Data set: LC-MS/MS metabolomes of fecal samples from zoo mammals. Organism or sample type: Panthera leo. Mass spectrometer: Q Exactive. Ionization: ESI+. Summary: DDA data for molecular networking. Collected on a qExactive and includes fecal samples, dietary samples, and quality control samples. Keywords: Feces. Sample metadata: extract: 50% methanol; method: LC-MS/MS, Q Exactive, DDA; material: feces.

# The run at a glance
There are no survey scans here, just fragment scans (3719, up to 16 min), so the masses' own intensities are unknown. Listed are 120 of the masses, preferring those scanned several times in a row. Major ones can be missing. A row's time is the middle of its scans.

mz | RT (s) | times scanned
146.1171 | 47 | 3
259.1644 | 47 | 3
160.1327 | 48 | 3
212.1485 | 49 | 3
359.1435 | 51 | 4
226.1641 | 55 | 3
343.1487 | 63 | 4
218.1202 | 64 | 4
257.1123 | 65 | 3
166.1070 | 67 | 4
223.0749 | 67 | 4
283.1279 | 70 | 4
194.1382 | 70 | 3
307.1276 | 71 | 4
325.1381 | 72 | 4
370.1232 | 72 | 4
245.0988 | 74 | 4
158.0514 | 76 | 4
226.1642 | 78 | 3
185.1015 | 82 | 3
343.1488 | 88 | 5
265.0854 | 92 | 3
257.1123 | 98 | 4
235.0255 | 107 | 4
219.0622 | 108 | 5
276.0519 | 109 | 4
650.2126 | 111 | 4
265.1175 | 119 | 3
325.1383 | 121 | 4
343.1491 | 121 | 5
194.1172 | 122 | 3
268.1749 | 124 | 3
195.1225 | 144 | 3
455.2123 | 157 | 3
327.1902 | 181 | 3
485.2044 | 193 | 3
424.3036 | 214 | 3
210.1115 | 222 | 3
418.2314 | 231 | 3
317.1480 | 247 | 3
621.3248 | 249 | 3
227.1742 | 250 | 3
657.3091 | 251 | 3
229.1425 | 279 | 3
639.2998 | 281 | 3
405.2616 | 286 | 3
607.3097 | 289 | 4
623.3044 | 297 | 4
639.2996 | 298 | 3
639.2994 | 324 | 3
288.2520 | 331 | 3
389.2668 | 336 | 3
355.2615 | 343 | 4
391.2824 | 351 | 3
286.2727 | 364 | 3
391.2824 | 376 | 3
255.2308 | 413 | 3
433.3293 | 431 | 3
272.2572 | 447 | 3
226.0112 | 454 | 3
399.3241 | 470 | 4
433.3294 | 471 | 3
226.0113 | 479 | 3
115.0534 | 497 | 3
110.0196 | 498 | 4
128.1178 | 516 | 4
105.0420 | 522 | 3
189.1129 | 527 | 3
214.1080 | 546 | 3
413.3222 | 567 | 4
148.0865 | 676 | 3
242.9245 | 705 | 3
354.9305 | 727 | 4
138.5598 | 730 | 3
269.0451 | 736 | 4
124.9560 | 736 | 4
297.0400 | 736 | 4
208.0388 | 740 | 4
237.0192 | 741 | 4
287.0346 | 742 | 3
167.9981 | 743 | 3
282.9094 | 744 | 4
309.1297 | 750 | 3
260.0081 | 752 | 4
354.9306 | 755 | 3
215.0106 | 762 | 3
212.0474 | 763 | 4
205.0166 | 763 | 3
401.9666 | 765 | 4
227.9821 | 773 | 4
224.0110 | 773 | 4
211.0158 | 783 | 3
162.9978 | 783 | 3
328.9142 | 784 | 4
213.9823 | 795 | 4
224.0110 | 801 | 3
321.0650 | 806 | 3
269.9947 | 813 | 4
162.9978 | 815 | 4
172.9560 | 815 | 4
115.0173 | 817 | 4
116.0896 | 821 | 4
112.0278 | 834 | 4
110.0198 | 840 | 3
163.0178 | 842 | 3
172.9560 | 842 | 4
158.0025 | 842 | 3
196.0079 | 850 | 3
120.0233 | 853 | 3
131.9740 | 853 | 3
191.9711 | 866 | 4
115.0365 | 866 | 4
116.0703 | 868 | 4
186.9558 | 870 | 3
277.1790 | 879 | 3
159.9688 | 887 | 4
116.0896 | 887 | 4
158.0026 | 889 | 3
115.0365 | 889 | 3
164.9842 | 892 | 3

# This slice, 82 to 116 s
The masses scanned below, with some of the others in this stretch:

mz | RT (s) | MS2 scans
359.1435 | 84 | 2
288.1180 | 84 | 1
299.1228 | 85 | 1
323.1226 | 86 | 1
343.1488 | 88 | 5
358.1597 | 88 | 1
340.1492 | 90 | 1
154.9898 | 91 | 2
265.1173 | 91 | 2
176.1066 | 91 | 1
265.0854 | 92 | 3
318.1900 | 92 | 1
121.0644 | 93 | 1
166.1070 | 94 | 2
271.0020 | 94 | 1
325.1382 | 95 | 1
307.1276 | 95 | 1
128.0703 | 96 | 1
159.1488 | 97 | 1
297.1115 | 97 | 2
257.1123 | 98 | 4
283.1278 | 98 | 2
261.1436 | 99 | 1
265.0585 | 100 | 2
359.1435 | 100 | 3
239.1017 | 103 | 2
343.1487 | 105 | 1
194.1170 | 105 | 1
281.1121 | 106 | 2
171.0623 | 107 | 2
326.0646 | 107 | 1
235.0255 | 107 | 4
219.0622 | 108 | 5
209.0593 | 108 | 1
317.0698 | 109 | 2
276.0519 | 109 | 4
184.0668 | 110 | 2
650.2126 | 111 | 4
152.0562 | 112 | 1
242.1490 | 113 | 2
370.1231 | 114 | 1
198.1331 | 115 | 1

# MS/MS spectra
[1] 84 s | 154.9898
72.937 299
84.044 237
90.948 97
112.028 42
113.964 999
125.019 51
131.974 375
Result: Reads as inorganic or metal-containing ion.

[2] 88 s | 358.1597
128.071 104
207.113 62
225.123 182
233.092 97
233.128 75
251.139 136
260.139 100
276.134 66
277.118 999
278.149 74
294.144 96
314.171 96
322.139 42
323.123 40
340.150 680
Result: C15H24N3O7+; most likely C15H23N3O7 as [M+H]+. No structure assigned. Likely class: Carboxylic acids and derivatives.
Annotated peaks: m/z 340.150 C15H22N3O6+ loss of H2O; m/z 323.123 C15H19N2O6+ loss of H2O + NH3; m/z 322.139 C15H20N3O5+ loss of 2 H2O; m/z 314.171 C14H24N3O5+ loss of CO2; m/z 294.144 C14H20N3O4+ loss of CH2O2 + H2O; m/z 278.149 C14H20N3O3+ loss of CH4O4; m/z 277.118 C14H17N2O4+; m/z 276.134 C14H18N3O3+; m/z 260.139 C14H18N3O2+; m/z 251.139 C13H19N2O3+; m/z 233.128 C13H17N2O2+; m/z 233.092 C12H13N2O3+; m/z 225.123 C11H17N2O3+; m/z 207.113 C11H15N2O2+; m/z 128.071 C6H10NO2+

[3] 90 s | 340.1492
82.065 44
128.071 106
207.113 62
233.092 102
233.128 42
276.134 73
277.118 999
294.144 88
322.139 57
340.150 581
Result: Elutes with scan 2, and together they fit one molecule, C15H23N3O7, as [M+H]+ there and [M+H-H2O]+ here. The ion is then C15H22N3O6+.
Annotated peaks: m/z 340.150 C15H22N3O6+ precursor; m/z 322.139 C15H20N3O5+ loss of H2O; m/z 294.144 C14H20N3O4+ loss of CH2O2; m/z 277.118 C14H17N2O4+ loss of CH5NO2; m/z 276.134 C14H18N3O3+ loss of CH2O2 + H2O; m/z 233.128 C13H17N2O2+; m/z 233.092 C12H13N2O3+; m/z 207.113 C11H15N2O2+; m/z 128.071 C6H10NO2+; m/z 82.065 C5H8N+

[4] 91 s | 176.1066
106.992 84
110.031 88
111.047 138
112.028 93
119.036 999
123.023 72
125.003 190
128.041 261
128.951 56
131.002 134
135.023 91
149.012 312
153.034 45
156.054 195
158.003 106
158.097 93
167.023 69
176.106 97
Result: Tentative composition C11H14NO+. The call may need more than this one scan. Some main peaks are unassigned, so the spectrum may be mixed.

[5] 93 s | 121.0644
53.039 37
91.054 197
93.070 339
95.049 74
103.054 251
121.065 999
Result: Composition C8H9O+; not identified further.
Annotated peaks: m/z 121.065 C8H9O+ precursor; m/z 103.054 C8H7+ loss of H2O; m/z 95.049 C6H7O+ loss of C2H2; m/z 93.070 C7H9+ loss of CO; m/z 91.054 C7H7+ loss of CH2O; m/z 53.039 C4H5+ loss of C4H4O

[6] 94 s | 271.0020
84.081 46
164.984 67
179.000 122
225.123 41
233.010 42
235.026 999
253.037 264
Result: Losses from the precursor: HCl to 235.026. Candidate ion formulas, none certain: C11H9Cl2N2O2+, score 0.26.

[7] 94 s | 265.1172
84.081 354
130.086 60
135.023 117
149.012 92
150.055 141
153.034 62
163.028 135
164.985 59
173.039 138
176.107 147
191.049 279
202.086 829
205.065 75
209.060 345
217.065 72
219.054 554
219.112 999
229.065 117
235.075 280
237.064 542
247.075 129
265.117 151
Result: Tentative composition C13H17N2O4+.
Annotated peaks: m/z 265.117 C13H17N2O4+ precursor; m/z 219.112 C12H15N2O2+ loss of CH2O2; m/z 202.086 C12H12NO2+ loss of CH5NO2; m/z 176.107 C11H14NO+ loss of C2H3NO3; m/z 150.055 C8H8NO2+; m/z 130.086 C6H12NO2+; m/z 84.081 C5H10N+

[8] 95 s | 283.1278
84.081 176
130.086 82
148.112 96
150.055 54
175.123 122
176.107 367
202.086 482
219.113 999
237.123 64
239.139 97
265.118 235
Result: C13H19N2O5+; most likely C13H18N2O5 as [M+H]+. No structure assigned. Likely class: Carboxylic acids and derivatives.
Annotated peaks: m/z 265.118 C13H17N2O4+ loss of H2O; m/z 239.139 C12H19N2O3+ loss of CO2; m/z 237.123 C12H17N2O3+ loss of CH2O2; m/z 219.113 C12H15N2O2+ loss of CH2O2 + H2O; m/z 202.086 C12H12NO2+; m/z 176.107 C11H14NO+; m/z 175.123 C11H15N2+; m/z 150.055 C8H8NO2+; m/z 148.112 C10H14N+; m/z 130.086 C6H12NO2+; m/z 84.081 C5H10N+

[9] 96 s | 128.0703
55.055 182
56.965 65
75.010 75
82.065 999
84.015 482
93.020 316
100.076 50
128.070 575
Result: Tentative composition C6H10NO2+.
Annotated peaks: m/z 128.070 C6H10NO2+ precursor; m/z 100.076 C5H10NO+ loss of CO; m/z 82.065 C5H8N+ loss of CH2O2; m/z 55.055 C4H7+ loss of C2H3NO2

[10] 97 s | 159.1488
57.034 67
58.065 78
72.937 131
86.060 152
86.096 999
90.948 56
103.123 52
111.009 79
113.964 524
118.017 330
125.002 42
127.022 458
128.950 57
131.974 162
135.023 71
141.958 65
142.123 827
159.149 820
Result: Likely C3:0 Cadaverine, CCC(=O)NCCCCCN (C8H18N2O, [M+H]+). Likely class: Carboxylic acids and derivatives.
Structure candidates for C8H18N2O [M+H]+, most likely first: C3:0 Cadaverine, CCC(=O)NCCCCCN 80%; something else 20%
Annotated peaks: m/z 159.149 C8H19N2O+ precursor; m/z 142.123 C8H16NO+ loss of NH3; m/z 103.123 C5H15N2+ from *NCCCCCN; m/z 86.096 C5H12N+ from *CCCCCN; m/z 86.060 C4H8NO+ from *CNC(=O)CC; m/z 58.065 C3H8N+; m/z 57.034 C3H5O+

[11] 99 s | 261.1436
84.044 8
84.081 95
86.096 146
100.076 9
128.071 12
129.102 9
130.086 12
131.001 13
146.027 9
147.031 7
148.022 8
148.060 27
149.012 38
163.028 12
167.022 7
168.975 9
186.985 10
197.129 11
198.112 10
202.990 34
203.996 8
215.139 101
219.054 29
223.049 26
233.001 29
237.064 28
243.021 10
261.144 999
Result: C11H21N2O5+; most likely C11H20N2O5 as [M+H]+. No structure assigned. Likely class: Carboxylic acids and derivatives.
Annotated peaks: m/z 261.144 C11H21N2O5+ precursor; m/z 215.139 C10H19N2O3+ loss of CH2O2; m/z 198.112 C10H16NO3+ loss of CH5NO2; m/z 197.129 C10H17N2O2+ loss of CH2O2 + H2O; m/z 148.060 C5H10NO4+; m/z 130.086 C6H12NO2+; m/z 129.102 C6H13N2O+; m/z 128.071 C6H10NO2+; m/z 100.076 C5H10NO+; m/z 86.096 C5H12N+; m/z 84.081 C5H10N+; m/z 84.044 C4H6NO+

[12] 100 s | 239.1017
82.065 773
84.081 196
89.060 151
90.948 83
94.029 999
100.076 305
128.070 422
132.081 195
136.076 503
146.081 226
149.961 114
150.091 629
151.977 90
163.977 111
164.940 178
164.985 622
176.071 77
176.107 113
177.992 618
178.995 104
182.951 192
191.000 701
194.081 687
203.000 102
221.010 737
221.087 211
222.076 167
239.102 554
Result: Composition C11H15N2O4+; not identified further.
Annotated peaks: m/z 239.102 C11H15N2O4+ precursor; m/z 222.076 C11H12NO4+ loss of NH3; m/z 194.081 C10H12NO3+ loss of CH3NO; m/z 176.071 C10H10NO2+ loss of CH5NO2; m/z 150.091 C9H12NO+ loss of C2H3NO3; m/z 146.081 C6H12NO3+ loss of C5H3NO; m/z 136.076 C8H10NO+; m/z 132.081 C9H10N+; m/z 128.070 C6H10NO2+; m/z 100.076 C5H10NO+; m/z 94.029 C5H4NO+; m/z 89.060 C4H9O2+; m/z 84.081 C5H10N+; m/z 82.065 C5H8N+

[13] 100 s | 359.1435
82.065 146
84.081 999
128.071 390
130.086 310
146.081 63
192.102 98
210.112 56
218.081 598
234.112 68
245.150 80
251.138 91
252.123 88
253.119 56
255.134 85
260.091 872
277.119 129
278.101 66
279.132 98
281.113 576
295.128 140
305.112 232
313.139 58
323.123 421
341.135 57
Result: C15H23N2O8+; most likely C15H22N2O8 as [M+H]+. No structure assigned.
Annotated peaks: m/z 341.135 C15H21N2O7+ loss of H2O; m/z 323.123 C15H19N2O6+ loss of 2 H2O; m/z 313.139 C14H21N2O6+ loss of CH2O2; m/z 305.112 C15H17N2O5+ loss of 3 H2O; m/z 295.128 C14H19N2O5+ loss of CH2O2 + H2O; m/z 281.113 C13H17N2O5+ loss of C2H6O3; m/z 277.119 C14H17N2O4+; m/z 260.091 C14H14NO4+; m/z 255.134 C12H19N2O4+; m/z 253.119 C12H17N2O4+; m/z 252.123 C13H18NO4+; m/z 251.138 C13H19N2O3+; m/z 245.150 C11H21N2O4+; m/z 234.112 C13H16NO3+; m/z 218.081 C12H12NO3+; m/z 210.112 C11H16NO3+; m/z 192.102 C11H14NO2+; m/z 146.081 C6H12NO3+; m/z 130.086 C6H12NO2+; m/z 128.071 C6H10NO2+; m/z 84.081 C5H10N+; m/z 82.065 C5H8N+

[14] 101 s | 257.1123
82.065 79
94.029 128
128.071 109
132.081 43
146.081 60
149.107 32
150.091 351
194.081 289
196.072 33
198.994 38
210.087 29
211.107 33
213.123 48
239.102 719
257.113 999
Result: C11H17N2O5+; most likely C11H16N2O5 as [M+H]+. No structure assigned. Likely class: Carboxylic acids and derivatives.
Annotated peaks: m/z 257.113 C11H17N2O5+ precursor; m/z 239.102 C11H15N2O4+ loss of H2O; m/z 213.123 C10H17N2O3+ loss of CO2; m/z 211.107 C10H15N2O3+ loss of CH2O2; m/z 194.081 C10H12NO3+ loss of CH5NO2; m/z 150.091 C9H12NO+; m/z 149.107 C9H13N2+; m/z 146.081 C6H12NO3+; m/z 132.081 C9H10N+; m/z 128.071 C6H10NO2+; m/z 94.029 C5H4NO+; m/z 82.065 C5H8N+

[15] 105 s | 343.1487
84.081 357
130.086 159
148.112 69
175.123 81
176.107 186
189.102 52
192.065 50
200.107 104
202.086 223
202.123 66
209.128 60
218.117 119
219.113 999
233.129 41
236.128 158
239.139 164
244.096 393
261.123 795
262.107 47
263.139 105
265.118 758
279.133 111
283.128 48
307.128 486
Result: C15H23N2O7+; most likely C15H22N2O7 as [M+H]+. No structure assigned.
Annotated peaks: m/z 307.128 C15H19N2O5+ loss of 2 H2O; m/z 283.128 C13H19N2O5+ loss of C2H4O2; m/z 265.118 C13H17N2O4+ loss of C2H6O3; m/z 263.139 C14H19N2O3+ loss of CH4O4; m/z 262.107 C14H16NO4+; m/z 261.123 C14H17N2O3+; m/z 244.096 C14H14NO3+; m/z 239.139 C12H19N2O3+; m/z 236.128 C13H18NO3+; m/z 233.129 C13H17N2O2+; m/z 219.113 C12H15N2O2+; m/z 218.117 C13H16NO2+; m/z 209.128 C11H17N2O2+; m/z 202.123 C13H16NO+; m/z 202.086 C12H12NO2+; m/z 200.107 C13H14NO+; m/z 192.065 C10H10NO3+; m/z 189.102 C11H13N2O+; m/z 176.107 C11H14NO+; m/z 175.123 C11H15N2+; m/z 148.112 C10H14N+; m/z 130.086 C6H12NO2+; m/z 84.081 C5H10N+

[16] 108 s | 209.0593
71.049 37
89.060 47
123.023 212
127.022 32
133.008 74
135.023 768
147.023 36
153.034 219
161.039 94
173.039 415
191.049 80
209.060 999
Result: Losses from the precursor: H2O to 191.049, 2 H2O to 173.039. Small ions: 89.060 C4H9O2+. Candidate ion formulas, none certain: C14H9O2+, score 0.88.

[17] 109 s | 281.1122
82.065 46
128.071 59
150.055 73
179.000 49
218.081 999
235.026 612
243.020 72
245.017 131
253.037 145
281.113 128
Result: Composition C13H17N2O5+; not identified further.
Annotated peaks: m/z 281.113 C13H17N2O5+ precursor; m/z 218.081 C12H12NO3+ loss of CH5NO2; m/z 150.055 C8H8NO2+; m/z 128.071 C6H10NO2+; m/z 82.065 C5H8N+

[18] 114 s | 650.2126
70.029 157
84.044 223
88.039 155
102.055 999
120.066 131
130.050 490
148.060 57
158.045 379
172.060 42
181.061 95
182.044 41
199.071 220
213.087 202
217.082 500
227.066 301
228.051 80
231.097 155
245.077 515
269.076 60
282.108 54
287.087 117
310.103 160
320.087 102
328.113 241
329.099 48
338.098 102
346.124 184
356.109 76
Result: C24H36N5O16+; most likely C24H35N5O16 as [M+H]+. No structure assigned.
Structure candidates for C24H35N5O16 [M+H]+, most likely first: CC(=O)NC(CC(=O)O)C(=O)NC(CCC(=O)O)C(=O)NC(CC(=O)O)C(=O)NC(CCC(=O)O)C(=O)NC(C(=O)O)C(C)O (in silico) 19%; something else 81%
Annotated peaks: m/z 356.109 C14H18N3O8+; m/z 346.124 C13H20N3O8+; m/z 338.098 C14H16N3O7+; m/z 329.099 C13H17N2O8+; m/z 328.113 C13H18N3O7+; m/z 320.087 C14H14N3O6+; m/z 310.103 C13H16N3O6+; m/z 287.087 C11H15N2O7+; m/z 282.108 C12H16N3O5+; m/z 269.076 C11H13N2O6+; m/z 245.077 C9H13N2O6+; m/z 231.097 C9H15N2O5+; m/z 227.066 C9H11N2O5+; m/z 217.082 C8H13N2O5+; m/z 213.087 C9H13N2O4+; m/z 199.071 C8H11N2O4+; m/z 182.044 C8H8NO4+; m/z 181.061 C8H9N2O3+; m/z 172.060 C7H10NO4+; m/z 158.045 C6H8NO4+; m/z 148.060 C5H10NO4+; m/z 130.050 C5H8NO3+; m/z 120.066 C4H10NO3+; m/z 102.055 C4H8NO2+; m/z 88.039 C3H6NO2+; m/z 84.044 C4H6NO+; m/z 70.029 C3H4NO+

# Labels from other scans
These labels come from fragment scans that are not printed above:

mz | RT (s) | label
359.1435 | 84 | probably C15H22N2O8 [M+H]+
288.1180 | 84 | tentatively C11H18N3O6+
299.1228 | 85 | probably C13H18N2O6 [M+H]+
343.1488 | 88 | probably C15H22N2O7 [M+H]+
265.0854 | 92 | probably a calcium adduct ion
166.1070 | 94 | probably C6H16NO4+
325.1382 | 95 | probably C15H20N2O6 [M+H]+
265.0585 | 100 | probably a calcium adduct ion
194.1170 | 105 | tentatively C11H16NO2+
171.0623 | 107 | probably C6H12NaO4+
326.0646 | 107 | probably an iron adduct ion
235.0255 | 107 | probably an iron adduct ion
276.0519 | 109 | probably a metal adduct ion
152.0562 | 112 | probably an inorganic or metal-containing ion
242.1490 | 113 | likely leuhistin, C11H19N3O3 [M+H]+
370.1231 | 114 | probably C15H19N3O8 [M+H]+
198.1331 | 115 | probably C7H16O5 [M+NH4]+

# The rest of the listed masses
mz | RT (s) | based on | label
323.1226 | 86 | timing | probably [M+H-2H2O]+ of the molecule that gives 359.1435 (C15H22N2O8)
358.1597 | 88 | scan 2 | probably C15H23N3O7 [M+H]+
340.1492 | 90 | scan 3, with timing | probably [M+H-H2O]+ of the molecule that gives 358.1597 (C15H23N3O7)
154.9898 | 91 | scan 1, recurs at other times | probably an inorganic or metal-containing ion (perhaps background, or a peak's tail)
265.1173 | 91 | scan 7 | tentatively C13H17N2O4+
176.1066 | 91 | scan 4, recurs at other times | tentatively C11H14NO+ (the spectrum may be mixed) (perhaps background, or a peak's tail)
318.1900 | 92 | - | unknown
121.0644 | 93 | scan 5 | C8H9O+
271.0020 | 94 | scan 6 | unknown
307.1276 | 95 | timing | probably [M+H-H2O]+ of the molecule that gives 325.1382 (C15H20N2O6)
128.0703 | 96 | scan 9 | tentatively C6H10NO2+
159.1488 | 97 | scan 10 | likely C3:0 Cadaverine, C8H18N2O [M+H]+
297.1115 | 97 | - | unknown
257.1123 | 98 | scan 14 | probably C11H16N2O5 [M+H]+
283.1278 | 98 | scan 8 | probably C13H18N2O5 [M+H]+
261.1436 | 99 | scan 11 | probably C11H20N2O5 [M+H]+
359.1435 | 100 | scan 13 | probably C15H22N2O8 [M+H]+
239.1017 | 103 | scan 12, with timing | probably [M+H-H2O]+ of the molecule that gives 257.1123 (C11H16N2O5)
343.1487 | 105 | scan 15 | probably C15H22N2O7 [M+H]+
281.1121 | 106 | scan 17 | C13H17N2O5+
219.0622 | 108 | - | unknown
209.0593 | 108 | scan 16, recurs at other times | unknown (perhaps background, or a peak's tail)
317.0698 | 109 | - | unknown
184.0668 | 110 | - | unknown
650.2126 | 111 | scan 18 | probably C24H35N5O16 [M+H]+

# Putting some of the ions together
- At 84 s, 2 masses probably come from one molecule, C15H22N2O8: 359.1435 [M+H]+ and 323.1226 [M+H-2H2O]+.
- At 88 s, 2 masses probably come from one molecule, C15H23N3O7: 358.1597 [M+H]+ and 340.1492 [M+H-H2O]+.
- At 95 s, 2 masses probably come from one molecule, C15H20N2O6: 325.1382 [M+H]+ and 307.1276 [M+H-H2O]+.
- At 98 s, 2 masses probably come from one molecule, C11H16N2O5: 257.1123 [M+H]+ and 239.1017 [M+H-H2O]+.